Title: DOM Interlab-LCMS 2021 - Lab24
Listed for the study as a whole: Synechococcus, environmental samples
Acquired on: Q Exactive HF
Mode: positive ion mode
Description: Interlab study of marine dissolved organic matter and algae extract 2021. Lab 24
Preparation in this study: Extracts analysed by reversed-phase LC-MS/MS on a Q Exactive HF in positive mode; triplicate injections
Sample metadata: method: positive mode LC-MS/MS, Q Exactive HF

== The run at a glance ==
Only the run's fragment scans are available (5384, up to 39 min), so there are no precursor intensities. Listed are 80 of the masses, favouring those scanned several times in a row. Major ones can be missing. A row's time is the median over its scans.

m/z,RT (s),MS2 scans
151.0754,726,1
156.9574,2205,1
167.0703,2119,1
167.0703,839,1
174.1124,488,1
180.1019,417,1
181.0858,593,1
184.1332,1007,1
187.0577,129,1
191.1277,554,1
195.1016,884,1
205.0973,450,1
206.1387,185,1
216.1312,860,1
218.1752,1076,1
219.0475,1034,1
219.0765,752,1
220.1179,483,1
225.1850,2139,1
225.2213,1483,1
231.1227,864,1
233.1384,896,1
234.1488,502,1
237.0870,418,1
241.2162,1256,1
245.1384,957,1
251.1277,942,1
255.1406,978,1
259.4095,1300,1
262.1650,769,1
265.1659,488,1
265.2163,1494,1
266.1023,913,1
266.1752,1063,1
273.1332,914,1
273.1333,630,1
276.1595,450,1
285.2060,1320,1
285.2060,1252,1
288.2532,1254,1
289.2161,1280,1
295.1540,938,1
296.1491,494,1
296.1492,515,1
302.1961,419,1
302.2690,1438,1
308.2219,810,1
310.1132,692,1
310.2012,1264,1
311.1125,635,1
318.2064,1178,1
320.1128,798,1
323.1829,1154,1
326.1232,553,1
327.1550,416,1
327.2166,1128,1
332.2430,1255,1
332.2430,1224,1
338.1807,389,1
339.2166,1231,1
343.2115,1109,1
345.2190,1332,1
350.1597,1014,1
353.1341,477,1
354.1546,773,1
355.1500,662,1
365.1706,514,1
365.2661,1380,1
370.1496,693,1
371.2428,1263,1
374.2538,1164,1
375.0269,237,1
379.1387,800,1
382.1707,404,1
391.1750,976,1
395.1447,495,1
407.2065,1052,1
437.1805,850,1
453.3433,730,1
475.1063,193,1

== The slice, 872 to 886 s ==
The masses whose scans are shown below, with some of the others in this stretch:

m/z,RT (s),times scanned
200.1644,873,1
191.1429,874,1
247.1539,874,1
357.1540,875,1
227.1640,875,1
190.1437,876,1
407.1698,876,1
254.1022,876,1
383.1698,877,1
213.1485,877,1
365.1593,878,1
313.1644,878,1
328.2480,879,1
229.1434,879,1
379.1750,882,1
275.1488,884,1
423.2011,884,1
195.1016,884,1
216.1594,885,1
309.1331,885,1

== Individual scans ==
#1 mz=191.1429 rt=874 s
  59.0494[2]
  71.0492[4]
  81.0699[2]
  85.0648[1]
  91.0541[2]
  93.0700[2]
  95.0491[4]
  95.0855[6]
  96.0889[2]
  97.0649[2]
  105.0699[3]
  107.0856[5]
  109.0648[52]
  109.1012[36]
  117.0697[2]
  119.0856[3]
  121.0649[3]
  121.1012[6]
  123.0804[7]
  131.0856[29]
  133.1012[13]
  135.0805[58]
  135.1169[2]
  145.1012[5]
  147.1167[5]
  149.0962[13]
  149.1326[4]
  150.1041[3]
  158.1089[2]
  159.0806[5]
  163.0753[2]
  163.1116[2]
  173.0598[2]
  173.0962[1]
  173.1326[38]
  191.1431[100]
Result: Composition C13H19O+; not identified further.
Peak assignments: m/z 71.0492 C4H7O+; m/z 95.0491 C6H7O+; m/z 95.0855 C7H11+; m/z 105.0699 C8H9+; m/z 107.0856 C8H11+; m/z 109.0648 C7H9O+; m/z 109.1012 C8H13+; m/z 119.0856 C9H11+; m/z 121.0649 C8H9O+; m/z 121.1012 C9H13+; m/z 123.0804 C8H11O+; m/z 131.0856 C10H11+; m/z 133.1012 C10H13+; m/z 135.0805 C9H11O+; m/z 145.1012 C11H13+; m/z 147.1167 C11H15+; m/z 149.0962 C10H13O+; m/z 149.1326 C11H17+; m/z 173.1326 C13H17+; m/z 191.1431 C13H19O+ (precursor)

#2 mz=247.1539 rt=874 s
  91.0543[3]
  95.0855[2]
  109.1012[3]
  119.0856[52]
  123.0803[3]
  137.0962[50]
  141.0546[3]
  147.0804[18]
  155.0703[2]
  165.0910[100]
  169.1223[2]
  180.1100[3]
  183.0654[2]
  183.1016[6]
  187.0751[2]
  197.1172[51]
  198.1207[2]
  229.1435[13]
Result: Ion C12H23O5+, likely [M+H]+ of C12H22O5; structure open.
Peak assignments: m/z 119.0856 C9H11+; m/z 137.0962 C9H13O+; m/z 147.0804 C10H11O+; m/z 165.0910 C10H13O2+; m/z 183.1016 C10H15O3+; m/z 197.1172 C11H17O3+; m/z 229.1435 C12H21O4+

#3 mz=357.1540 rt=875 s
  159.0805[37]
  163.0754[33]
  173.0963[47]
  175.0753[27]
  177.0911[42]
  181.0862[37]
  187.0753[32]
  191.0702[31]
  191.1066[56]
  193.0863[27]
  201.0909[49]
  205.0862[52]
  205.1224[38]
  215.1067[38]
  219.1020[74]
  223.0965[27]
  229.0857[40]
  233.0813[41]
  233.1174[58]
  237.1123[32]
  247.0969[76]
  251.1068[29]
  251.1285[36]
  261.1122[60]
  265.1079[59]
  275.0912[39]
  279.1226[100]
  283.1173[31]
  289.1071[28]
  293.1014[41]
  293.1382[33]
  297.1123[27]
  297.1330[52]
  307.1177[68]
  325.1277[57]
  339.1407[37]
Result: Ion C17H25O8+, likely [M+H]+ of C17H24O8; structure open.
Peak assignments: m/z 159.0805 C11H11O+; m/z 163.0754 C10H11O2+; m/z 173.0963 C12H13O+; m/z 175.0753 C11H11O2+; m/z 177.0911 C11H13O2+; m/z 181.0862 C10H13O3+; m/z 187.0753 C12H11O2+; m/z 191.0702 C11H11O3+; m/z 191.1066 C12H15O2+; m/z 193.0863 C11H13O3+; m/z 205.0862 C12H13O3+; m/z 205.1224 C13H17O2+; m/z 215.1067 C14H15O2+; m/z 219.1020 C13H15O3+; m/z 223.0965 C12H15O4+; m/z 229.0857 C14H13O3+; m/z 233.1174 C14H17O3+; m/z 237.1123 C13H17O4+; m/z 247.0969 C14H15O4+; m/z 251.1285 C14H19O4+; m/z 261.1122 C15H17O4+; m/z 265.1079 C14H17O5+; m/z 275.0912 C15H15O5+; m/z 279.1226 C15H19O5+; m/z 283.1173 C14H19O6+; m/z 289.1071 C16H17O5+; m/z 293.1014 C15H17O6+; m/z 293.1382 C16H21O5+; m/z 297.1330 C15H21O6+; m/z 307.1177 C16H19O6+; m/z 325.1277 C16H21O7+

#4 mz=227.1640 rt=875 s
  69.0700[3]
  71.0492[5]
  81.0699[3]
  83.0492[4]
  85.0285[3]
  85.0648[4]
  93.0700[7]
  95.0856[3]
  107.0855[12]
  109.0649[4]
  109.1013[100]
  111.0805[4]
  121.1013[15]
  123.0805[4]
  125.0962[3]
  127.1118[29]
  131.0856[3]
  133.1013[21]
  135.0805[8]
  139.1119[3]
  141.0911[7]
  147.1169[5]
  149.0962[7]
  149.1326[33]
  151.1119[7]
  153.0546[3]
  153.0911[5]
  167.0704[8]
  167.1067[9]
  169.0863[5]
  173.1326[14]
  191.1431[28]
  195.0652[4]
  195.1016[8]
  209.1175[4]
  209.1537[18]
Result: Ion C13H23O3+, likely [M+H]+ of C13H22O3; structure open.
Peak assignments: m/z 71.0492 C4H7O+; m/z 85.0648 C5H9O+; m/z 93.0700 C7H9+; m/z 107.0855 C8H11+; m/z 109.0649 C7H9O+; m/z 109.1013 C8H13+; m/z 111.0805 C7H11O+; m/z 121.1013 C9H13+; m/z 127.1118 C8H15O+; m/z 133.1013 C10H13+; m/z 141.0911 C8H13O2+; m/z 147.1169 C11H15+; m/z 149.0962 C10H13O+; m/z 149.1326 C11H17+; m/z 151.1119 C10H15O+; m/z 153.0911 C9H13O2+; m/z 167.1067 C10H15O2+; m/z 169.0863 C9H13O3+; m/z 173.1326 C13H17+; m/z 191.1431 C13H19O+; m/z 209.1537 C13H21O2+

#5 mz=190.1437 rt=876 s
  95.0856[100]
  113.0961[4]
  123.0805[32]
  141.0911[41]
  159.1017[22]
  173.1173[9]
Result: Composition C9H20NO3+; not identified further.
Peak assignments: m/z 95.0856 C7H11+; m/z 123.0805 C8H11O+; m/z 141.0911 C8H13O2+; m/z 159.1017 C8H15O3+; m/z 173.1173 C9H17O3+

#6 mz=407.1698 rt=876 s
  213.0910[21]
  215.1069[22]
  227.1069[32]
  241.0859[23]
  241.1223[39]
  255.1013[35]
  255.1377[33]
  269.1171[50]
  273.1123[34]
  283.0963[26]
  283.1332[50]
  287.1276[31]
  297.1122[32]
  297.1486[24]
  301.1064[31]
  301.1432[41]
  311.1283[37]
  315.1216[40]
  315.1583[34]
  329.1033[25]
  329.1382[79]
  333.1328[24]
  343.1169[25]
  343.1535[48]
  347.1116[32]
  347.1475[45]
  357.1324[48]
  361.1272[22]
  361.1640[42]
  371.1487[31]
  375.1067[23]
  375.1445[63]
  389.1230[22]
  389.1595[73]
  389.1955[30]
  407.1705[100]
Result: [M+H]+ of C21H26O8; a weak lead is Ailantinol A, COC(=O)C(C)C1CC(=O)OC2CC3C(C)=CC(=O)C(O)C3(C)C3C(=O)OCC213 or something close to it.
Possible structures for C21H26O8 [M+H]+ (probability): 14% Ailantinol A, COC(=O)C(C)C1CC(=O)OC2CC3C(C)=CC(=O)C(O)C3(C)C3C(=O)OCC213; 86% none of these
Peak assignments: m/z 213.0910 C14H13O2+; m/z 215.1069 C14H15O2+; m/z 227.1069 C15H15O2+; m/z 241.0859 C15H13O3+; m/z 241.1223 C16H17O2+; m/z 255.1013 C16H15O3+; m/z 255.1377 C17H19O2+; m/z 269.1171 C17H17O3+; m/z 273.1123 C16H17O4+; m/z 283.1332 C18H19O3+; m/z 287.1276 C17H19O4+; m/z 297.1122 C18H17O4+; m/z 297.1486 C19H21O3+; m/z 301.1064 C17H17O5+; m/z 301.1432 C18H21O4+; m/z 311.1283 C19H19O4+; m/z 329.1382 C19H21O5+; m/z 333.1328 C18H21O6+; m/z 343.1169 C19H19O6+; m/z 343.1535 C20H23O5+; m/z 361.1640 C20H25O6+; m/z 371.1487 C21H23O6+; m/z 375.1445 C20H23O7+; m/z 389.1595 C21H25O7+; m/z 407.1705 C21H27O8+ (precursor)

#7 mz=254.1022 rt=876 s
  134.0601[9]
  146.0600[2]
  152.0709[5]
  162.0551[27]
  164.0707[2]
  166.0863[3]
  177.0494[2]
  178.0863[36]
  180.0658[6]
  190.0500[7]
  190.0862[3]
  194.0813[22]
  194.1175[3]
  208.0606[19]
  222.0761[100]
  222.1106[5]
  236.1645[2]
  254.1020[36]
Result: Composition C12H16NO5+; not identified further.
Peak assignments: m/z 134.0601 C8H8NO+; m/z 152.0709 C8H10NO2+; m/z 162.0551 C9H8NO2+; m/z 178.0863 C10H12NO2+; m/z 180.0658 C9H10NO3+; m/z 190.0500 C10H8NO3+; m/z 194.0813 C10H12NO3+; m/z 208.0606 C10H10NO4+; m/z 222.0761 C11H12NO4+; m/z 254.1020 C12H16NO5+ (precursor)

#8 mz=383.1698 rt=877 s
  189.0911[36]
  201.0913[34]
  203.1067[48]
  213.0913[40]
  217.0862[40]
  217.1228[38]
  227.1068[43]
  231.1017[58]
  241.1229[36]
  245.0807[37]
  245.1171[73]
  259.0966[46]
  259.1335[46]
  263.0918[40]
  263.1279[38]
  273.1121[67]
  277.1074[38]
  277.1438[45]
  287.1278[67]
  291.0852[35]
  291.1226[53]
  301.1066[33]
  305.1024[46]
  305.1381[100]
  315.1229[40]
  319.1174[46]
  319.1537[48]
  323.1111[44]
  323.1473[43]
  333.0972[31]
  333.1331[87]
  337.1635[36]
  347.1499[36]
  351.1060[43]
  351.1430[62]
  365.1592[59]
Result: Ion C19H27O8+, likely [M+H]+ of C19H26O8; structure open.
Peak assignments: m/z 189.0911 C12H13O2+; m/z 201.0913 C13H13O2+; m/z 203.1067 C13H15O2+; m/z 217.0862 C13H13O3+; m/z 217.1228 C14H17O2+; m/z 231.1017 C14H15O3+; m/z 241.1229 C16H17O2+; m/z 245.1171 C15H17O3+; m/z 259.1335 C16H19O3+; m/z 263.0918 C14H15O5+; m/z 263.1279 C15H19O4+; m/z 273.1121 C16H17O4+; m/z 277.1074 C15H17O5+; m/z 277.1438 C16H21O4+; m/z 287.1278 C17H19O4+; m/z 291.1226 C16H19O5+; m/z 301.1066 C17H17O5+; m/z 305.1024 C16H17O6+; m/z 305.1381 C17H21O5+; m/z 315.1229 C18H19O5+; m/z 319.1174 C17H19O6+; m/z 319.1537 C18H23O5+; m/z 333.1331 C18H21O6+; m/z 347.1499 C19H23O6+; m/z 365.1592 C19H25O7+

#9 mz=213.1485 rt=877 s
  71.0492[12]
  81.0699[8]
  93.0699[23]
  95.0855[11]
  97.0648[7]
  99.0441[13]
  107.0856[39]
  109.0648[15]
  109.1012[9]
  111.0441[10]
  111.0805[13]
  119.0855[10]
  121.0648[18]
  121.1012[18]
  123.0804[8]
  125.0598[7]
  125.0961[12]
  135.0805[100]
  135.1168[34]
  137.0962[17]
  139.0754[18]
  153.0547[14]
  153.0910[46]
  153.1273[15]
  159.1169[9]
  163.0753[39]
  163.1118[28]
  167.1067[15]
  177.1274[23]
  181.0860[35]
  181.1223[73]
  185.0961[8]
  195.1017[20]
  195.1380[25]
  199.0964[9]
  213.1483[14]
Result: Ion C12H21O3+, likely [M+H]+ of C12H20O3; structure open.
Peak assignments: m/z 71.0492 C4H7O+; m/z 81.0699 C6H9+; m/z 93.0699 C7H9+; m/z 95.0855 C7H11+; m/z 97.0648 C6H9O+; m/z 99.0441 C5H7O2+; m/z 107.0856 C8H11+; m/z 109.0648 C7H9O+; m/z 109.1012 C8H13+; m/z 111.0441 C6H7O2+; m/z 111.0805 C7H11O+; m/z 119.0855 C9H11+; m/z 121.1012 C9H13+; m/z 123.0804 C8H11O+; m/z 125.0598 C7H9O2+; m/z 125.0961 C8H13O+; m/z 135.0805 C9H11O+; m/z 135.1168 C10H15+; m/z 137.0962 C9H13O+; m/z 139.0754 C8H11O2+; m/z 153.0910 C9H13O2+; m/z 153.1273 C10H17O+; m/z 159.1169 C12H15+; m/z 163.1118 C11H15O+; m/z 167.1067 C10H15O2+; m/z 177.1274 C12H17O+; m/z 181.1223 C11H17O2+; m/z 195.1380 C12H19O2+; m/z 213.1483 C12H21O3+ (precursor)

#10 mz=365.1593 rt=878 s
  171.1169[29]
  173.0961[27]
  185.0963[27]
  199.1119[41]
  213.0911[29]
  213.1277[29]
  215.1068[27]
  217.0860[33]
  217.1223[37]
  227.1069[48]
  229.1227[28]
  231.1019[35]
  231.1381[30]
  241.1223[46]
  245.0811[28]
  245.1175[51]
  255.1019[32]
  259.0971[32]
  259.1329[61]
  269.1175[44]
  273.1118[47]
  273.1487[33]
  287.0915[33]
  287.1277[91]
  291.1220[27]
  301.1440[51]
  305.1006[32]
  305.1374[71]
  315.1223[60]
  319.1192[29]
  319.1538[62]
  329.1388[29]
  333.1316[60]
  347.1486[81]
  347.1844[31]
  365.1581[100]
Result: Ion C19H25O7+, likely [M+H]+ of C19H24O7; structure open.
Peak assignments: m/z 171.1169 C13H15+; m/z 173.0961 C12H13O+; m/z 185.0963 C13H13O+; m/z 199.1119 C14H15O+; m/z 213.0911 C14H13O2+; m/z 213.1277 C15H17O+; m/z 215.1068 C14H15O2+; m/z 217.0860 C13H13O3+; m/z 217.1223 C14H17O2+; m/z 227.1069 C15H15O2+; m/z 229.1227 C15H17O2+; m/z 231.1019 C14H15O3+; m/z 231.1381 C15H19O2+; m/z 241.1223 C16H17O2+; m/z 245.0811 C14H13O4+; m/z 245.1175 C15H17O3+; m/z 255.1019 C16H15O3+; m/z 259.0971 C15H15O4+; m/z 259.1329 C16H19O3+; m/z 269.1175 C17H17O3+; m/z 273.1118 C16H17O4+; m/z 273.1487 C17H21O3+; m/z 287.0915 C16H15O5+; m/z 287.1277 C17H19O4+; m/z 291.1220 C16H19O5+; m/z 301.1440 C18H21O4+; m/z 315.1223 C18H19O5+; m/z 319.1538 C18H23O5+; m/z 329.1388 C19H21O5+; m/z 347.1486 C19H23O6+; m/z 365.1581 C19H25O7+ (precursor)

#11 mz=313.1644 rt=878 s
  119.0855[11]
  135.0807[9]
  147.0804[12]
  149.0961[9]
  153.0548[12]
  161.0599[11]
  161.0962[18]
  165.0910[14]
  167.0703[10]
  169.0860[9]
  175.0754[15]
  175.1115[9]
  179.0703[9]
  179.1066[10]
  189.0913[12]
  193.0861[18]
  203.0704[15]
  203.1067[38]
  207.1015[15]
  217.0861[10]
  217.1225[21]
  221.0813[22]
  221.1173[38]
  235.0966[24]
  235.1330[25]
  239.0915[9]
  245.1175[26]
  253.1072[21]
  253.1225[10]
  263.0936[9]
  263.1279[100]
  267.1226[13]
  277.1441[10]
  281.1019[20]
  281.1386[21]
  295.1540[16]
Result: Ion C16H25O6+, likely [M+H]+ of C16H24O6; structure open.
Peak assignments: m/z 119.0855 C9H11+; m/z 135.0807 C9H11O+; m/z 147.0804 C10H11O+; m/z 149.0961 C10H13O+; m/z 153.0548 C8H9O3+; m/z 161.0599 C10H9O2+; m/z 161.0962 C11H13O+; m/z 165.0910 C10H13O2+; m/z 167.0703 C9H11O3+; m/z 169.0860 C9H13O3+; m/z 175.1115 C12H15O+; m/z 179.0703 C10H11O3+; m/z 179.1066 C11H15O2+; m/z 193.0861 C11H13O3+; m/z 203.1067 C13H15O2+; m/z 207.1015 C12H15O3+; m/z 217.0861 C13H13O3+; m/z 217.1225 C14H17O2+; m/z 221.1173 C13H17O3+; m/z 235.0966 C13H15O4+; m/z 235.1330 C14H19O3+; m/z 239.0915 C12H15O5+; m/z 245.1175 C15H17O3+; m/z 253.1072 C13H17O5+; m/z 263.1279 C15H19O4+; m/z 267.1226 C14H19O5+; m/z 277.1441 C16H21O4+; m/z 281.1386 C15H21O5+; m/z 295.1540 C16H23O5+

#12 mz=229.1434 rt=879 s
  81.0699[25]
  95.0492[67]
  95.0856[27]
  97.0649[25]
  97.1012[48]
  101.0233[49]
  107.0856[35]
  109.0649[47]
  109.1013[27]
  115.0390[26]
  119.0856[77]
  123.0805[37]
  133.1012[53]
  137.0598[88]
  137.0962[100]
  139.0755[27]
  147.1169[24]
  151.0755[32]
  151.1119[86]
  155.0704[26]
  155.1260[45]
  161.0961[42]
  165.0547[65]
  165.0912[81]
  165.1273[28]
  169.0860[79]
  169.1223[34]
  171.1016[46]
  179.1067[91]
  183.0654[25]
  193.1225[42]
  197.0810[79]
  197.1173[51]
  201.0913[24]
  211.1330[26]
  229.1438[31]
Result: Ion C12H21O4+, likely [M+H]+ of C12H20O4; structure open.
Peak assignments: m/z 81.0699 C6H9+; m/z 95.0492 C6H7O+; m/z 95.0856 C7H11+; m/z 97.0649 C6H9O+; m/z 97.1012 C7H13+; m/z 101.0233 C4H5O3+; m/z 107.0856 C8H11+; m/z 109.0649 C7H9O+; m/z 109.1013 C8H13+; m/z 115.0390 C5H7O3+; m/z 119.0856 C9H11+; m/z 123.0805 C8H11O+; m/z 133.1012 C10H13+; m/z 137.0962 C9H13O+; m/z 139.0755 C8H11O2+; m/z 147.1169 C11H15+; m/z 151.0755 C9H11O2+; m/z 151.1119 C10H15O+; m/z 155.0704 C8H11O3+; m/z 161.0961 C11H13O+; m/z 165.0912 C10H13O2+; m/z 165.1273 C11H17O+; m/z 169.0860 C9H13O3+; m/z 169.1223 C10H17O2+; m/z 171.1016 C9H15O3+; m/z 179.1067 C11H15O2+; m/z 193.1225 C12H17O2+; m/z 197.1173 C11H17O3+; m/z 211.1330 C12H19O3+; m/z 229.1438 C12H21O4+ (precursor)

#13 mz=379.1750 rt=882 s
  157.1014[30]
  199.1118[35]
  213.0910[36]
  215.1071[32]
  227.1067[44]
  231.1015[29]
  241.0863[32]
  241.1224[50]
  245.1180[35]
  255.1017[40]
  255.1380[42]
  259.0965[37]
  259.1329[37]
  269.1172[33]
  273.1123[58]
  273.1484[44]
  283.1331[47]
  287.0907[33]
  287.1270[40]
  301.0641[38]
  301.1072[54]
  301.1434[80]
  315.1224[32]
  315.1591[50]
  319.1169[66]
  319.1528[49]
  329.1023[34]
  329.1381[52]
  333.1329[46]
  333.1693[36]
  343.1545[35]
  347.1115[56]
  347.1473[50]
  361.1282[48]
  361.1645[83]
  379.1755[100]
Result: Ion C20H27O7+, likely [M+H]+ of C20H26O7; structure open.
Peak assignments: m/z 157.1014 C12H13+; m/z 199.1118 C14H15O+; m/z 213.0910 C14H13O2+; m/z 215.1071 C14H15O2+; m/z 227.1067 C15H15O2+; m/z 231.1015 C14H15O3+; m/z 241.1224 C16H17O2+; m/z 245.1180 C15H17O3+; m/z 255.1380 C17H19O2+; m/z 259.0965 C15H15O4+; m/z 259.1329 C16H19O3+; m/z 269.1172 C17H17O3+; m/z 273.1123 C16H17O4+; m/z 273.1484 C17H21O3+; m/z 283.1331 C18H19O3+; m/z 287.1270 C17H19O4+; m/z 301.1072 C17H17O5+; m/z 301.1434 C18H21O4+; m/z 315.1224 C18H19O5+; m/z 315.1591 C19H23O4+; m/z 319.1169 C17H19O6+; m/z 329.1381 C19H21O5+; m/z 333.1329 C18H21O6+; m/z 333.1693 C19H25O5+; m/z 343.1545 C20H23O5+; m/z 361.1645 C20H25O6+; m/z 379.1755 C20H27O7+ (precursor)

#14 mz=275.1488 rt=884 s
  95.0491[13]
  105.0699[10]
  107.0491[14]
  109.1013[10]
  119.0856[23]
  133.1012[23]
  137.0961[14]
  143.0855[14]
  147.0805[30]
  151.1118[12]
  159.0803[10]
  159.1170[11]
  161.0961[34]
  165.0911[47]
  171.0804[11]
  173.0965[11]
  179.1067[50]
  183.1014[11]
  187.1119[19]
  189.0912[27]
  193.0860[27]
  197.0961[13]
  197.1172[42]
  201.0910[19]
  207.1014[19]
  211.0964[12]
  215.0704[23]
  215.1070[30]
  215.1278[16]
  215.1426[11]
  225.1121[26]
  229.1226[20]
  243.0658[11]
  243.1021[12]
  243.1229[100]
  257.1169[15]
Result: Ion C13H23O6+, likely [M+H]+ of C13H22O6; structure open.
Peak assignments: m/z 95.0491 C6H7O+; m/z 105.0699 C8H9+; m/z 107.0491 C7H7O+; m/z 109.1013 C8H13+; m/z 119.0856 C9H11+; m/z 133.1012 C10H13+; m/z 137.0961 C9H13O+; m/z 143.0855 C11H11+; m/z 147.0805 C10H11O+; m/z 151.1118 C10H15O+; m/z 159.0803 C11H11O+; m/z 159.1170 C12H15+; m/z 161.0961 C11H13O+; m/z 165.0911 C10H13O2+; m/z 171.0804 C12H11O+; m/z 173.0965 C12H13O+; m/z 179.1067 C11H15O2+; m/z 183.1014 C10H15O3+; m/z 189.0912 C12H13O2+; m/z 193.0860 C11H13O3+; m/z 197.1172 C11H17O3+; m/z 207.1014 C12H15O3+; m/z 211.0964 C11H15O4+; m/z 215.1278 C11H19O4+; m/z 225.1121 C12H17O4+; m/z 243.1229 C12H19O5+

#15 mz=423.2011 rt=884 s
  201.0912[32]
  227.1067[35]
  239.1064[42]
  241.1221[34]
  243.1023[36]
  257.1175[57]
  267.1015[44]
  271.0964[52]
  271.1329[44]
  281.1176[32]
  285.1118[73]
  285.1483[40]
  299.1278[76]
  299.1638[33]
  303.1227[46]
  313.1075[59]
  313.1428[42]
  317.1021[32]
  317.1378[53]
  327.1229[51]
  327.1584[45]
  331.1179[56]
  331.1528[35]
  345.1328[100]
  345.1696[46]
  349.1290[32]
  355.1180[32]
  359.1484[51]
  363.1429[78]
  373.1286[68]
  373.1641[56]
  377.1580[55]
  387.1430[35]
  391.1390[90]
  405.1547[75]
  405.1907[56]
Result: Ion C22H31O8+, likely [M+H]+ of C22H30O8; structure open.
Peak assignments: m/z 201.0912 C13H13O2+; m/z 227.1067 C15H15O2+; m/z 241.1221 C16H17O2+; m/z 243.1023 C15H15O3+; m/z 257.1175 C16H17O3+; m/z 271.1329 C17H19O3+; m/z 285.1483 C18H21O3+; m/z 299.1638 C19H23O3+; m/z 303.1227 C17H19O5+; m/z 313.1428 C19H21O4+; m/z 317.1378 C18H21O5+; m/z 327.1229 C19H19O5+; m/z 327.1584 C20H23O4+; m/z 345.1328 C19H21O6+; m/z 345.1696 C20H25O5+; m/z 349.1290 C18H21O7+; m/z 359.1484 C20H23O6+; m/z 373.1641 C21H25O6+; m/z 405.1907 C22H29O7+

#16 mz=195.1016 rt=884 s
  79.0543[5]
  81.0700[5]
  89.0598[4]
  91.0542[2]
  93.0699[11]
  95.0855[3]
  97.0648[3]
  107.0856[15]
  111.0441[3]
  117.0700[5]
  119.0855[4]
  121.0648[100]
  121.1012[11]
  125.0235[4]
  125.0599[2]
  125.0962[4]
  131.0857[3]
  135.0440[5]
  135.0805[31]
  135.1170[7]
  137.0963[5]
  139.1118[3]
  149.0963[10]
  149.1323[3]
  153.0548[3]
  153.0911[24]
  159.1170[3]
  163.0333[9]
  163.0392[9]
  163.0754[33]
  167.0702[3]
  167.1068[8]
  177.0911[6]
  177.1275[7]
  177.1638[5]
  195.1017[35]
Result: Composition C11H15O3+; not identified further.
Peak assignments: m/z 79.0543 C6H7+; m/z 81.0700 C6H9+; m/z 93.0699 C7H9+; m/z 107.0856 C8H11+; m/z 117.0700 C9H9+; m/z 121.0648 C8H9O+; m/z 121.1012 C9H13+; m/z 125.0235 C6H5O3+; m/z 135.0440 C8H7O2+; m/z 135.0805 C9H11O+; m/z 137.0963 C9H13O+; m/z 149.0963 C10H13O+; m/z 153.0911 C9H13O2+; m/z 163.0754 C10H11O2+; m/z 167.1068 C10H15O2+; m/z 177.0911 C11H13O2+; m/z 195.1017 C11H15O3+ (precursor)

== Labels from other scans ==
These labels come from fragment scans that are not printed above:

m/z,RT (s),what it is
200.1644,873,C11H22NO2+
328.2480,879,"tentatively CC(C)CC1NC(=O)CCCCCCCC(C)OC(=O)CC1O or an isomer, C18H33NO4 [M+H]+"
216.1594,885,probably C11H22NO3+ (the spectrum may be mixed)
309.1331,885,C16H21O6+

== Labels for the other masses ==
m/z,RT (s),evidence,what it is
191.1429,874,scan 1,C13H19O+
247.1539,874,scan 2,probably C12H22O5 [M+H]+
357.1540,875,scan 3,probably C17H24O8 [M+H]+
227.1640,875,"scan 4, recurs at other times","probably C13H22O3 [M+H]+ (perhaps background, or a peak's tail)"
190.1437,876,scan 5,C9H20NO3+
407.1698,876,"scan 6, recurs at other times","tentatively Ailantinol A or an isomer, C21H26O8 [M+H]+ (perhaps background, or a peak's tail)"
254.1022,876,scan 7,C12H16NO5+
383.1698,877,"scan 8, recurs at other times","probably C19H26O8 [M+H]+ (perhaps background, or a peak's tail)"
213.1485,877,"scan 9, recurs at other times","probably C12H20O3 [M+H]+ (perhaps background, or a peak's tail)"
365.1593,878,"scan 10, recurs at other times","probably C19H24O7 [M+H]+ (perhaps background, or a peak's tail)"
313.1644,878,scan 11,probably C16H24O6 [M+H]+
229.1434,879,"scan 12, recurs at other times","probably C12H20O4 [M+H]+ (perhaps background, or a peak's tail)"
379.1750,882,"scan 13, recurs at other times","probably C20H26O7 [M+H]+ (perhaps background, or a peak's tail)"
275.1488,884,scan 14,probably C13H22O6 [M+H]+
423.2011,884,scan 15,probably C22H30O8 [M+H]+
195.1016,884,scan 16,C11H15O3+